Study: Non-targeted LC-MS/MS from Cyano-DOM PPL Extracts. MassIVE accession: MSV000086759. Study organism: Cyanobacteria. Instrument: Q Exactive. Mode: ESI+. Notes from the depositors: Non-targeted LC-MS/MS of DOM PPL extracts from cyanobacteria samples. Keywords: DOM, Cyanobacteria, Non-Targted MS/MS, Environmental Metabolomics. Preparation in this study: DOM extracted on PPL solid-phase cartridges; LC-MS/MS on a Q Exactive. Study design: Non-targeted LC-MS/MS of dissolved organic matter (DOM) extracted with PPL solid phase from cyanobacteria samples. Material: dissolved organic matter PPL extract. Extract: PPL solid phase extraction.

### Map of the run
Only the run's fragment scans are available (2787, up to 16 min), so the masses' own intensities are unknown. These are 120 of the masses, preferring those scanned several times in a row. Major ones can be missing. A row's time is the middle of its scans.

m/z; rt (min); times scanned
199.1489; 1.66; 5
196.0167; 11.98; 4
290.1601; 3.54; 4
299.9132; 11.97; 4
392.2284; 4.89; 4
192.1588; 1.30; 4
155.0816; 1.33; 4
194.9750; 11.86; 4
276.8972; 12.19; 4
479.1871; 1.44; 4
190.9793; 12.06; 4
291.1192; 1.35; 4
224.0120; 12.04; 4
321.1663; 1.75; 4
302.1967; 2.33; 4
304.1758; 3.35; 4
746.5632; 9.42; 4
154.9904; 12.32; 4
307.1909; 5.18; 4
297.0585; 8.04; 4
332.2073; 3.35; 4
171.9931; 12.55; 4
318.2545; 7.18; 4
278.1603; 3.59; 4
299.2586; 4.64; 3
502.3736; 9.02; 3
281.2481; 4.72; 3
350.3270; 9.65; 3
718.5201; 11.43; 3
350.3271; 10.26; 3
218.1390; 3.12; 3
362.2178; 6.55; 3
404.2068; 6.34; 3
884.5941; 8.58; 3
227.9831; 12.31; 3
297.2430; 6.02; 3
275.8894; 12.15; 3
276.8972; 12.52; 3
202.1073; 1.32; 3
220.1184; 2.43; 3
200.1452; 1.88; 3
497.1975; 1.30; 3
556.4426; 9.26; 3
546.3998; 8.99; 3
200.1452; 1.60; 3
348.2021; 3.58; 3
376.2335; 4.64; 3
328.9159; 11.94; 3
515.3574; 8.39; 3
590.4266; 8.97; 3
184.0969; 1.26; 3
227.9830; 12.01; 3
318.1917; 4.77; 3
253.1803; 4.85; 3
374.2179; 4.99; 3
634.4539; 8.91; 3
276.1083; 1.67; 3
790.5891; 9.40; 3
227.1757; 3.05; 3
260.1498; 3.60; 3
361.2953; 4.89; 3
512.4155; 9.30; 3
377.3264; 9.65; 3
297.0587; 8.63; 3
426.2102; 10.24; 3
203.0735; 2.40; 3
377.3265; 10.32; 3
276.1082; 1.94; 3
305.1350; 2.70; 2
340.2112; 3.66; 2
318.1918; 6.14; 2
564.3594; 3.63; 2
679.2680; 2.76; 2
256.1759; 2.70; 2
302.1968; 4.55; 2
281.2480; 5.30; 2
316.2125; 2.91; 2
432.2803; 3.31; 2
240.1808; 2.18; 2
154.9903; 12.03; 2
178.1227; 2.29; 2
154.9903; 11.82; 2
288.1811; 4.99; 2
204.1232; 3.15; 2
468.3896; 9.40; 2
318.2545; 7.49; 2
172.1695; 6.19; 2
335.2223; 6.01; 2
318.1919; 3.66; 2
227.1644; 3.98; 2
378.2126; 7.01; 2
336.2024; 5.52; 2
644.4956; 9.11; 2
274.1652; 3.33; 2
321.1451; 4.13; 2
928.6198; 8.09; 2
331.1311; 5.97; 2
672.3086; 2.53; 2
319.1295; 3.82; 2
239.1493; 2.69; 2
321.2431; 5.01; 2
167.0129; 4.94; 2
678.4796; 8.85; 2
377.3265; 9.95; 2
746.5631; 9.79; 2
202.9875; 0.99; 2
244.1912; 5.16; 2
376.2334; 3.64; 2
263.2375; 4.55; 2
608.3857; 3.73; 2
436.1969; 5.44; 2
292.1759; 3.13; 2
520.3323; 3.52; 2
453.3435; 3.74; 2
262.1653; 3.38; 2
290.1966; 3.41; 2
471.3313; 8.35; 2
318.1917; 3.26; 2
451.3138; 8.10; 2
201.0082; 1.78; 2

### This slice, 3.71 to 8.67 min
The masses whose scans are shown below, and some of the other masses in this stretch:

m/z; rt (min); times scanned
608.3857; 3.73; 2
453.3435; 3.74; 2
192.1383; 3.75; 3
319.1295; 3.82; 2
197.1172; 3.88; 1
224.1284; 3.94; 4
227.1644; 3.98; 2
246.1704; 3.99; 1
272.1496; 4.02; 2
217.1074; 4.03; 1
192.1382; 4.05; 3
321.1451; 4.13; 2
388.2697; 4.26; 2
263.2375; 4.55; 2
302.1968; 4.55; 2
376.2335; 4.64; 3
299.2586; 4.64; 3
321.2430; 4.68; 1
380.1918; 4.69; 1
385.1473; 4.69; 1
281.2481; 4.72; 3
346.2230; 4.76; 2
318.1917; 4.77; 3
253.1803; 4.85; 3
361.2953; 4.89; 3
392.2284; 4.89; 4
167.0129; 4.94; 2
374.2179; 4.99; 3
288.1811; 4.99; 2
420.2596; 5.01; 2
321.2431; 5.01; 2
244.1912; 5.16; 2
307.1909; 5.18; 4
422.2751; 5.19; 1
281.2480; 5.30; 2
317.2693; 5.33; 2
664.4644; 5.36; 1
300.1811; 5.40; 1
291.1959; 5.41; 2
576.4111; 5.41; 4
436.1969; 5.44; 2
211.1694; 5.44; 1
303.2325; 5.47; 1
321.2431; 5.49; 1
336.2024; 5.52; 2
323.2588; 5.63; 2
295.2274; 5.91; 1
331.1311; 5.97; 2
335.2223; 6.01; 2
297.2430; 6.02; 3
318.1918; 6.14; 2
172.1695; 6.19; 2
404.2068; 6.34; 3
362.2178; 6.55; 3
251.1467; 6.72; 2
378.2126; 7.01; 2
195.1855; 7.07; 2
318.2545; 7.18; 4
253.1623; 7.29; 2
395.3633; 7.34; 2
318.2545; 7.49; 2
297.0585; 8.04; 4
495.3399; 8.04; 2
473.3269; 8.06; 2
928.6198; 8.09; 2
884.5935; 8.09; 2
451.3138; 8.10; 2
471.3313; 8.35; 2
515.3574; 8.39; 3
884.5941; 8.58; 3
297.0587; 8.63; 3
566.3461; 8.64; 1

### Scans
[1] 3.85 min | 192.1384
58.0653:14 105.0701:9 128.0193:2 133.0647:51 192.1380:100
Ion formula C12H18NO+; adduct and structure open. Estimated probability 0.91.
Fragment ions:
m/z 58.0653 C3H8N+
m/z 105.0701 C8H9+
m/z 133.0647 C9H9O+
m/z 192.1380 C12H18NO+ precursor

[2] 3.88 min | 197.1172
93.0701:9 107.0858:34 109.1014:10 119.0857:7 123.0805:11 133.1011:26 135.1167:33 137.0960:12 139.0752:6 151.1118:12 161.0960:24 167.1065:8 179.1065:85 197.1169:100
Putatively Loliolide (C11H16O3, [M+H]+): CC1(C)CC(O)CC2(C)OC(=O)C=C12 No standard was run, so an isomer is possible.
Fragment ions:
m/z 93.0701 C7H9+
m/z 107.0858 C8H11+
m/z 109.1014 C8H13+
m/z 119.0857 C9H11+
m/z 123.0805 C8H11O+
m/z 133.1011 C10H13+
m/z 135.1167 C10H15+
m/z 137.0960 C9H13O+
m/z 151.1118 C10H15O+
m/z 161.0960 C11H13O+
m/z 179.1065 C11H15O2+
m/z 197.1169 C11H17O3+ precursor

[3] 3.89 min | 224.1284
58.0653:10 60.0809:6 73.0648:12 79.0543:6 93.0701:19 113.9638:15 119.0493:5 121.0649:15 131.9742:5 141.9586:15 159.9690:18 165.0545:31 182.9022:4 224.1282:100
Ion formula C12H18NO3+; adduct and structure open. Estimated probability 1.00.
Fragment ions:
m/z 58.0653 C3H8N+
m/z 60.0809 C3H10N+
m/z 73.0648 C4H9O+
m/z 79.0543 C6H7+
m/z 93.0701 C7H9+
m/z 119.0493 C8H7O+
m/z 121.0649 C8H9O+
m/z 165.0545 C9H9O3+
m/z 224.1282 C12H18NO3+ precursor

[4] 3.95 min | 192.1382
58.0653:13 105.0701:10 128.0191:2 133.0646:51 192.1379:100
Ion formula C12H18NO+; adduct and structure open. Estimated probability 0.91.
Fragment ions:
m/z 58.0653 C3H8N+
m/z 105.0701 C8H9+
m/z 133.0646 C9H9O+
m/z 192.1379 C12H18NO+ precursor

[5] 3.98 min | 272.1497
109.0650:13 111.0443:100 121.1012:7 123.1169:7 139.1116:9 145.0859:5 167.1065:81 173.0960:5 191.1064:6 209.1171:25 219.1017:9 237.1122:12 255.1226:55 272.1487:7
Likely formula C13H18O5 ([M+NH4]+, ion C13H22NO5+). Estimated probability 0.98.
Fragment ions:
m/z 109.0650 C7H9O+
m/z 111.0443 C6H7O2+
m/z 121.1012 C9H13+
m/z 123.1169 C9H15+
m/z 139.1116 C9H15O+
m/z 145.0859 C7H13O3+
m/z 167.1065 C10H15O2+
m/z 173.0960 C12H13O+
m/z 191.1064 C12H15O2+
m/z 209.1171 C12H17O3+
m/z 219.1017 C13H15O3+
m/z 237.1122 C13H17O4+
m/z 255.1226 C13H19O5+
m/z 272.1487 C13H22NO5+ precursor

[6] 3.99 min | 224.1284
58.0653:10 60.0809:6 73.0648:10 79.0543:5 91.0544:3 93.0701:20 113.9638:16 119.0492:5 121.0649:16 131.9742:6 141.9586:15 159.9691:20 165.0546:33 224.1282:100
Ion formula C12H18NO3+; adduct and structure open. Estimated probability 1.00.
Fragment ions:
m/z 58.0653 C3H8N+
m/z 60.0809 C3H10N+
m/z 73.0648 C4H9O+
m/z 79.0543 C6H7+
m/z 91.0544 C7H7+
m/z 93.0701 C7H9+
m/z 119.0492 C8H7O+
m/z 121.0649 C8H9O+
m/z 165.0546 C9H9O3+
m/z 224.1282 C12H18NO3+ precursor

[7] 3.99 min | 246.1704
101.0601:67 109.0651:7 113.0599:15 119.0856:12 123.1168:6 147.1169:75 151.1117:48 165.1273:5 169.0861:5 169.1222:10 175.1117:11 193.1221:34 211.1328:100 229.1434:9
Ion formula C12H24NO4+; adduct and structure open. Estimated probability 1.00.
Fragment ions:
m/z 101.0601 C5H9O2+
m/z 109.0651 C7H9O+
m/z 113.0599 C6H9O2+
m/z 119.0856 C9H11+
m/z 123.1168 C9H15+
m/z 147.1169 C11H15+
m/z 151.1117 C10H15O+
m/z 165.1273 C11H17O+
m/z 169.0861 C9H13O3+
m/z 169.1222 C10H17O2+
m/z 175.1117 C12H15O+
m/z 193.1221 C12H17O2+
m/z 211.1328 C12H19O3+
m/z 229.1434 C12H21O4+

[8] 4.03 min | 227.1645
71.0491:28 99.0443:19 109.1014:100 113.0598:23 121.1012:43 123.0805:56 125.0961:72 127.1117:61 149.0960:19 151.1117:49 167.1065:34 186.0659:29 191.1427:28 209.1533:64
Likely formula C13H22O3 ([M+H]+, ion C13H23O3+). Estimated probability 0.83.
Fragment ions:
m/z 71.0491 C4H7O+
m/z 99.0443 C5H7O2+
m/z 109.1014 C8H13+
m/z 113.0598 C6H9O2+
m/z 121.1012 C9H13+
m/z 123.0805 C8H11O+
m/z 125.0961 C8H13O+
m/z 127.1117 C8H15O+
m/z 149.0960 C10H13O+
m/z 151.1117 C10H15O+
m/z 167.1065 C10H15O2+
m/z 191.1427 C13H19O+
m/z 209.1533 C13H21O2+

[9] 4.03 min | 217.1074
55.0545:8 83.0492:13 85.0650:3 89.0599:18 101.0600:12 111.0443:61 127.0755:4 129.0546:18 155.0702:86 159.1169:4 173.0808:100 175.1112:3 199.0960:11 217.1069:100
Ion formula C10H17O5+; adduct and structure open. Estimated probability 0.99.
Fragment ions:
m/z 55.0545 C4H7+
m/z 83.0492 C5H7O+
m/z 89.0599 C4H9O2+
m/z 101.0600 C5H9O2+
m/z 111.0443 C6H7O2+
m/z 127.0755 C7H11O2+
m/z 129.0546 C6H9O3+
m/z 155.0702 C8H11O3+
m/z 173.0808 C8H13O4+
m/z 199.0960 C10H15O4+
m/z 217.1069 C10H17O5+ precursor

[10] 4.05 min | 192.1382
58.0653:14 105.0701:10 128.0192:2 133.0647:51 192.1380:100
Ion formula C12H18NO+; adduct and structure open. Estimated probability 0.91.
Fragment ions:
m/z 58.0653 C3H8N+
m/z 105.0701 C8H9+
m/z 133.0647 C9H9O+
m/z 192.1380 C12H18NO+ precursor

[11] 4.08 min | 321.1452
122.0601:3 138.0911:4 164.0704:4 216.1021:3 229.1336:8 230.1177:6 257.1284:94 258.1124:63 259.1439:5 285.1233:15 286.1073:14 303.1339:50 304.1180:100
Ion formula C16H21N2O5+; adduct and structure open. Estimated probability 1.00.
Fragment ions:
m/z 138.0911 C8H12NO+
m/z 164.0704 C9H10NO2+
m/z 229.1336 C14H17N2O+
m/z 230.1177 C14H16NO2+
m/z 257.1284 C15H17N2O2+
m/z 258.1124 C15H16NO3+
m/z 259.1439 C15H19N2O2+
m/z 285.1233 C16H17N2O3+
m/z 286.1073 C16H16NO4+
m/z 303.1339 C16H19N2O4+
m/z 304.1180 C16H18NO5+

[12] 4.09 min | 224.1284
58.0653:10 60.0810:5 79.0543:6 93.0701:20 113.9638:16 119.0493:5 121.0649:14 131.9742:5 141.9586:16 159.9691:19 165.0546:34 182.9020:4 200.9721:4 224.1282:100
Ion formula C12H18NO3+; adduct and structure open. Estimated probability 1.00.
Fragment ions:
m/z 58.0653 C3H8N+
m/z 60.0810 C3H10N+
m/z 79.0543 C6H7+
m/z 93.0701 C7H9+
m/z 119.0493 C8H7O+
m/z 121.0649 C8H9O+
m/z 165.0546 C9H9O3+
m/z 224.1282 C12H18NO3+ precursor

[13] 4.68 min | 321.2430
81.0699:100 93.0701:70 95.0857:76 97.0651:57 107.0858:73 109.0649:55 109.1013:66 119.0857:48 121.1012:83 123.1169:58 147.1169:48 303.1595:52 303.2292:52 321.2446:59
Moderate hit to 5-(1,2,4a,5-tetramethyl-7-oxo-3,4,8,8a-tetrahydro-2H-naphthalen-1-yl)-3-methylpentanoic acid, O=C(O)CC(C)CCC1(C)C(C)CCC2(C)C(C)=CC(=O)CC21; C20H32O3 as [M+H]+. The formula is firmer than the structure.
Fragment ions:
m/z 81.0699 C6H9+
m/z 93.0701 C7H9+
m/z 95.0857 C7H11+
m/z 97.0651 C6H9O+
m/z 107.0858 C8H11+
m/z 109.0649 C7H9O+
m/z 109.1013 C8H13+
m/z 119.0857 C9H11+
m/z 121.1012 C9H13+
m/z 123.1169 C9H15+
m/z 147.1169 C11H15+
m/z 321.2446 C20H33O3+ precursor

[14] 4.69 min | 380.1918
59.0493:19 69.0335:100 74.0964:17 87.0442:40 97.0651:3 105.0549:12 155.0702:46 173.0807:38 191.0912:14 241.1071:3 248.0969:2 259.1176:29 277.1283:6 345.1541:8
Ion formula C16H30NO9+; adduct and structure open. Estimated probability 0.99.
Fragment ions:
m/z 59.0493 C3H7O+
m/z 69.0335 C4H5O+
m/z 87.0442 C4H7O2+
m/z 105.0549 C4H9O3+
m/z 155.0702 C8H11O3+
m/z 173.0807 C8H13O4+
m/z 191.0912 C8H15O5+
m/z 259.1176 C12H19O6+
m/z 277.1283 C12H21O7+
m/z 345.1541 C16H25O8+

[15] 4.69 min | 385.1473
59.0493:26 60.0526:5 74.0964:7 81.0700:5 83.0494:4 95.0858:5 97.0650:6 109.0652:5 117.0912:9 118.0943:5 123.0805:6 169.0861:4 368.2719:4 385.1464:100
[M+Na]+ of C16H26O9; best candidate, uncertain: CC(O)CC(=O)OC(C)CC(=O)OC(C)CC(=O)OC(C)CC(=O)O. Another ion of the same compound would help confirm this. Estimated probability 0.52.
Fragment ions:
m/z 59.0493 C3H7O+
m/z 81.0700 C6H9+
m/z 83.0494 C5H7O+
m/z 95.0858 C7H11+
m/z 97.0650 C6H9O+
m/z 109.0652 C7H9O+
m/z 117.0912 C6H13O2+
m/z 123.0805 C8H11O+
m/z 169.0861 C9H13O3+
m/z 385.1464 C16H26NaO9+ precursor

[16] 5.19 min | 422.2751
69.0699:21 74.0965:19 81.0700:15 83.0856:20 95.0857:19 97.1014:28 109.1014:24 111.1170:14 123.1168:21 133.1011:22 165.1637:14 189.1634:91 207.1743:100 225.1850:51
Ion formula C20H40NO8+; adduct and structure open. Estimated probability 0.98.
Fragment ions:
m/z 69.0699 C5H9+
m/z 81.0700 C6H9+
m/z 83.0856 C6H11+
m/z 95.0857 C7H11+
m/z 97.1014 C7H13+
m/z 109.1014 C8H13+
m/z 111.1170 C8H15+
m/z 123.1168 C9H15+
m/z 133.1011 C10H13+
m/z 165.1637 C12H21+
m/z 189.1634 C14H21+
m/z 207.1743 C14H23O+
m/z 225.1850 C14H25O2+

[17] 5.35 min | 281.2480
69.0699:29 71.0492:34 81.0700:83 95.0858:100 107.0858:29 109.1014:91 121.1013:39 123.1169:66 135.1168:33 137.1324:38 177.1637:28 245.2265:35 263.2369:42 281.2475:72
Ion formula C18H33O2+; adduct and structure open. Estimated probability 1.00.
Fragment ions:
m/z 69.0699 C5H9+
m/z 71.0492 C4H7O+
m/z 81.0700 C6H9+
m/z 95.0858 C7H11+
m/z 107.0858 C8H11+
m/z 109.1014 C8H13+
m/z 121.1013 C9H13+
m/z 123.1169 C9H15+
m/z 135.1168 C10H15+
m/z 137.1324 C10H17+
m/z 177.1637 C13H21+
m/z 245.2265 C18H29+
m/z 263.2369 C18H31O+
m/z 281.2475 C18H33O2+ precursor

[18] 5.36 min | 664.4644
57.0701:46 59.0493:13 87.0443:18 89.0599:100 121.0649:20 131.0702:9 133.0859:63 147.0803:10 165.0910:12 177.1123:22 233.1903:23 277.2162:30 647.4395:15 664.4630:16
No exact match. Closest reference: Nonoxynol-9, CCCCCCCCCc1ccc(OCCOCCOCCOCCOCCOCCOCCOCCOCCO)cc1 ([M+NH4]+ 634.4525), shifted by +30.0106 (+CH2O). (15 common, 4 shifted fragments) Likely C34H62O11, observed as [M+NH4]+. The formula is firmer than the structure.
Fragment ions:
m/z 57.0701 C4H9+
m/z 87.0443 C4H7O2+
m/z 89.0599 C4H9O2+
m/z 121.0649 C8H9O+
m/z 131.0702 C6H11O3+
m/z 133.0859 C6H13O3+
m/z 147.0803 C10H11O+
m/z 165.0910 C10H13O2+
m/z 177.1123 C8H17O4+
m/z 277.2162 C18H29O2+
m/z 664.4630 C34H66NO11+ precursor

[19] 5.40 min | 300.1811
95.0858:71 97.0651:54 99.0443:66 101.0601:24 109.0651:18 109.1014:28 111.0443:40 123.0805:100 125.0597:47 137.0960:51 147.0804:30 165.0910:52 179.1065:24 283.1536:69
Ion formula C15H26NO5+; adduct and structure open. Estimated probability 0.97.
Fragment ions:
m/z 95.0858 C7H11+
m/z 97.0651 C6H9O+
m/z 99.0443 C5H7O2+
m/z 101.0601 C5H9O2+
m/z 109.0651 C7H9O+
m/z 109.1014 C8H13+
m/z 111.0443 C6H7O2+
m/z 123.0805 C8H11O+
m/z 125.0597 C7H9O2+
m/z 137.0960 C9H13O+
m/z 147.0804 C10H11O+
m/z 165.0910 C10H13O2+
m/z 179.1065 C11H15O2+
m/z 283.1536 C15H23O5+

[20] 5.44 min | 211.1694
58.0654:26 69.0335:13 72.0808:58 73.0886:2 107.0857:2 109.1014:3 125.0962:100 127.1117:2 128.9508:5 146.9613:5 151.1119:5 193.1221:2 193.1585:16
Likely formula C13H22O2 ([M+H]+, ion C13H23O2+). Estimated probability 0.96.
Fragment ions:
m/z 69.0335 C4H5O+
m/z 125.0962 C8H13O+
m/z 151.1119 C10H15O+
m/z 193.1585 C13H21O+

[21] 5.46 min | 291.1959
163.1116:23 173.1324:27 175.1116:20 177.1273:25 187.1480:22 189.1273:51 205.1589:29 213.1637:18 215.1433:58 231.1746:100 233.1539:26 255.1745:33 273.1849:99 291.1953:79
Ion formula C18H27O3+; adduct and structure open. Estimated probability 1.00.
Fragment ions:
m/z 163.1116 C11H15O+
m/z 173.1324 C13H17+
m/z 175.1116 C12H15O+
m/z 177.1273 C12H17O+
m/z 187.1480 C14H19+
m/z 189.1273 C13H17O+
m/z 205.1589 C14H21O+
m/z 213.1637 C16H21+
m/z 215.1433 C15H19O+
m/z 231.1746 C16H23O+
m/z 233.1539 C15H21O2+
m/z 255.1745 C18H23O+
m/z 273.1849 C18H25O2+
m/z 291.1953 C18H27O3+ precursor

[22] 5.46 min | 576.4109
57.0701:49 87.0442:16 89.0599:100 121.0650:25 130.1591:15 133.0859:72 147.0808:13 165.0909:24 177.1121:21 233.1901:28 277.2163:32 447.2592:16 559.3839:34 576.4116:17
Ion formula C30H58NO9+; adduct and structure open. Estimated probability 1.00.
Fragment ions:
m/z 57.0701 C4H9+
m/z 87.0442 C4H7O2+
m/z 89.0599 C4H9O2+
m/z 121.0650 C8H9O+
m/z 133.0859 C6H13O3+
m/z 147.0808 C10H11O+
m/z 165.0909 C10H13O2+
m/z 177.1121 C8H17O4+
m/z 233.1901 C16H25O+
m/z 277.2163 C18H29O2+
m/z 447.2592 C22H39O9+
m/z 559.3839 C30H55O9+
m/z 576.4116 C30H58NO9+ precursor

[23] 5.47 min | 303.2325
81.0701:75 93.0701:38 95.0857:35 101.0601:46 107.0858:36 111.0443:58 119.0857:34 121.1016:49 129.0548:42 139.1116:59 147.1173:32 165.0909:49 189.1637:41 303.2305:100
Ion formula C20H31O2+; adduct and structure open. Estimated probability 1.00.
Fragment ions:
m/z 81.0701 C6H9+
m/z 93.0701 C7H9+
m/z 95.0857 C7H11+
m/z 101.0601 C5H9O2+
m/z 107.0858 C8H11+
m/z 111.0443 C6H7O2+
m/z 119.0857 C9H11+
m/z 121.1016 C9H13+
m/z 139.1116 C9H15O+
m/z 147.1173 C11H15+
m/z 165.0909 C10H13O2+
m/z 189.1637 C14H21+
m/z 303.2305 C20H31O2+ precursor

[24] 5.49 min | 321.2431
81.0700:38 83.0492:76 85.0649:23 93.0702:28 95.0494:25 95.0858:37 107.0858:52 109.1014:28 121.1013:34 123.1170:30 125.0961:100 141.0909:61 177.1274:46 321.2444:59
Ion formula C20H33O3+; adduct and structure open. Estimated probability 1.00.
Fragment ions:
m/z 81.0700 C6H9+
m/z 83.0492 C5H7O+
m/z 85.0649 C5H9O+
m/z 93.0702 C7H9+
m/z 95.0494 C6H7O+
m/z 95.0858 C7H11+
m/z 107.0858 C8H11+
m/z 109.1014 C8H13+
m/z 121.1013 C9H13+
m/z 123.1170 C9H15+
m/z 125.0961 C8H13O+
m/z 141.0909 C8H13O2+
m/z 177.1274 C12H17O+
m/z 321.2444 C20H33O3+ precursor

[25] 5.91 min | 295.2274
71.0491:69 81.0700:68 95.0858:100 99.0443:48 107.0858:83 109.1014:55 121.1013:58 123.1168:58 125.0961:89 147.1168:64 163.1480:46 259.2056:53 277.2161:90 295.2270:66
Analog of Androstane-3,17-diol (CC12CCC3C(CCC4CC(O)CCC43C)C1CCC2O); mass difference +1.9793, +O -CH2. 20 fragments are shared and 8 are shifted. Formula C18H30O3, [M+H]+. The scaffold is a hypothesis.
Fragment ions:
m/z 71.0491 C4H7O+
m/z 81.0700 C6H9+
m/z 95.0858 C7H11+
m/z 107.0858 C8H11+
m/z 109.1014 C8H13+
m/z 121.1013 C9H13+
m/z 123.1168 C9H15+
m/z 125.0961 C8H13O+
m/z 147.1168 C11H15+
m/z 259.2056 C18H27O+
m/z 277.2161 C18H29O2+
m/z 295.2270 C18H31O3+ precursor

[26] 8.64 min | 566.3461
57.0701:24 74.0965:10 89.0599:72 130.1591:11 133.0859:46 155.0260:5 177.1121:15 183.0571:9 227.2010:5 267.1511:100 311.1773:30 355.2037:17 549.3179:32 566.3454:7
Precursor ion composition C27H53NO9P+; no structure assigned.
Fragment ions:
m/z 57.0701 C4H9+
m/z 74.0965 C4H12N+
m/z 89.0599 C4H9O2+
m/z 130.1591 C8H20N+
m/z 133.0859 C6H13O3+
m/z 177.1121 C8H17O4+
m/z 227.2010 C14H27O2+
m/z 311.1773 C17H28O3P+
m/z 549.3179 C27H50O9P+
m/z 566.3454 C27H53NO9P+ precursor

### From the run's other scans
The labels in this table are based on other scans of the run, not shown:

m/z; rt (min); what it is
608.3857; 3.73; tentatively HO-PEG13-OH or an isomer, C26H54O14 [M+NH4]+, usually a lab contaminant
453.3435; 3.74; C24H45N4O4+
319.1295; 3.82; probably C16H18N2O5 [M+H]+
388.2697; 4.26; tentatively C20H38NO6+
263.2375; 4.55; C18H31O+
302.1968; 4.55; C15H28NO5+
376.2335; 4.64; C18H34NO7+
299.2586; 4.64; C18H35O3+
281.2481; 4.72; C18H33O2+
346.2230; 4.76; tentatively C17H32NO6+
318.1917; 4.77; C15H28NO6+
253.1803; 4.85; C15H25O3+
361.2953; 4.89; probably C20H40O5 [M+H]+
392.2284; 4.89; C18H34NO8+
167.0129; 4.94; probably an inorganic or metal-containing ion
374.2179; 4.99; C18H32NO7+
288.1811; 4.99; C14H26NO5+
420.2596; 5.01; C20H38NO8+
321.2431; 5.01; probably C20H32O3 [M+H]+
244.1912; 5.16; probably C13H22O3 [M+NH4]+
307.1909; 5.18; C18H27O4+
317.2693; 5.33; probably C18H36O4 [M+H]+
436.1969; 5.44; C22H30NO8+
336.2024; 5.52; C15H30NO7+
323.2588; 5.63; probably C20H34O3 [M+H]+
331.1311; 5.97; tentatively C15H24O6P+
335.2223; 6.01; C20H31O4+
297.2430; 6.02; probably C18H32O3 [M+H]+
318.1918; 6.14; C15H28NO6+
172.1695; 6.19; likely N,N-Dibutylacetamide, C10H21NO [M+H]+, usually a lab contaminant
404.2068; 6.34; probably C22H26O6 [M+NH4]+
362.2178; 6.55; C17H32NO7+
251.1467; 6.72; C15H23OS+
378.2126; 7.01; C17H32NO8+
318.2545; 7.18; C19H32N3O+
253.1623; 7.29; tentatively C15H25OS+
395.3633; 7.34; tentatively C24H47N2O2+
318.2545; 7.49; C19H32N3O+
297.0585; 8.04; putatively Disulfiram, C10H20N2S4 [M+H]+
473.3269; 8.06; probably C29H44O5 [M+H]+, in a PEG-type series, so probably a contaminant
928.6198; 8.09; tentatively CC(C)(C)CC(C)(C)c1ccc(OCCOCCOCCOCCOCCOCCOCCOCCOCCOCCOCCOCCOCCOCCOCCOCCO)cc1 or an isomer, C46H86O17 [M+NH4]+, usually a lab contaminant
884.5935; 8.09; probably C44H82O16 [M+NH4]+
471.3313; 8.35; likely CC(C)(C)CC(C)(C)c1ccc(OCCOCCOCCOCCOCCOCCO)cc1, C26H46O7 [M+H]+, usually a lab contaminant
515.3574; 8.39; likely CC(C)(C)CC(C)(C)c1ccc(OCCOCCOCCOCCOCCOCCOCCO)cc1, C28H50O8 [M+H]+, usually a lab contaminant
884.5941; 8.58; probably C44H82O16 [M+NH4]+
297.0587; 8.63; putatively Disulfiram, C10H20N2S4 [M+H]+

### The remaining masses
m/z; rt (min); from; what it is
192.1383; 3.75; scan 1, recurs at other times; C12H18NO+ (perhaps background, or a peak's tail)
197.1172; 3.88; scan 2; putatively Loliolide, C11H16O3 [M+H]+
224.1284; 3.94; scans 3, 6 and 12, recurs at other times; C12H18NO3+ (perhaps background, or a peak's tail)
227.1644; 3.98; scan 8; probably C13H22O3 [M+H]+
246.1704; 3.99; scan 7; C12H24NO4+
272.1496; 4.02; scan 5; probably C13H18O5 [M+NH4]+
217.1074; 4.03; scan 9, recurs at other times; C10H17O5+ (perhaps background, or a peak's tail)
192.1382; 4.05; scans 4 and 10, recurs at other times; C12H18NO+ (perhaps background, or a peak's tail)
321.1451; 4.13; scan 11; C16H21N2O5+
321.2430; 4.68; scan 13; tentatively 5-(1,2,4a,5-tetramethyl-7-oxo-3,4,8,8a-tetrahydro-2H-naphthalen-1-yl)-3-methylpentanoic acid or an isomer, C20H32O3 [M+H]+
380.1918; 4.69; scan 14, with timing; probably [M+NH4]+ of the molecule that gives 385.1473 (C16H26O9)
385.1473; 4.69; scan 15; tentatively CC(O)CC(=O)OC(C)CC(=O)OC(C)CC(=O)OC(C)CC(=O)O, C16H26O9 [M+Na]+
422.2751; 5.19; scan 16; C20H40NO8+
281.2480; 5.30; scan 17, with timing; probably [M+H-2H2O]+ of the molecule that gives 317.2693 (C18H36O4)
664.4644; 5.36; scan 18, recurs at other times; probably C34H62O11 [M+NH4]+ (perhaps background, or a peak's tail)
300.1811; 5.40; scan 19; C15H26NO5+
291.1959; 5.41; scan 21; C18H27O3+
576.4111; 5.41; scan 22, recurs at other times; C30H58NO9+ (perhaps background, or a peak's tail)
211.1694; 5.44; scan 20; probably C13H22O2 [M+H]+
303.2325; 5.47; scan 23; C20H31O2+
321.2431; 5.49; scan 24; C20H33O3+
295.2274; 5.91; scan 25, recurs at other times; probably C18H30O3 [M+H]+ (perhaps background, or a peak's tail)
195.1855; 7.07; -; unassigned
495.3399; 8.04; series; probably an ethoxylated polymer, in a series with steps of C2H4O
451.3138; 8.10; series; probably an ethoxylated polymer, in a series with steps of C2H4O
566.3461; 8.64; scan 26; C27H53NO9P+

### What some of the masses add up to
- At 4.69 min, 2 masses probably come from one molecule, tentatively CC(O)CC(=O)OC(C)CC(=O)OC(C)CC(=O)OC(C)CC(=O)O (C16H26O9): 385.1473 [M+Na]+ and 380.1918 [M+NH4]+.
- At 5.33 min, 2 masses probably come from one molecule, C18H36O4: 317.2693 [M+H]+ and 281.2480 [M+H-2H2O]+.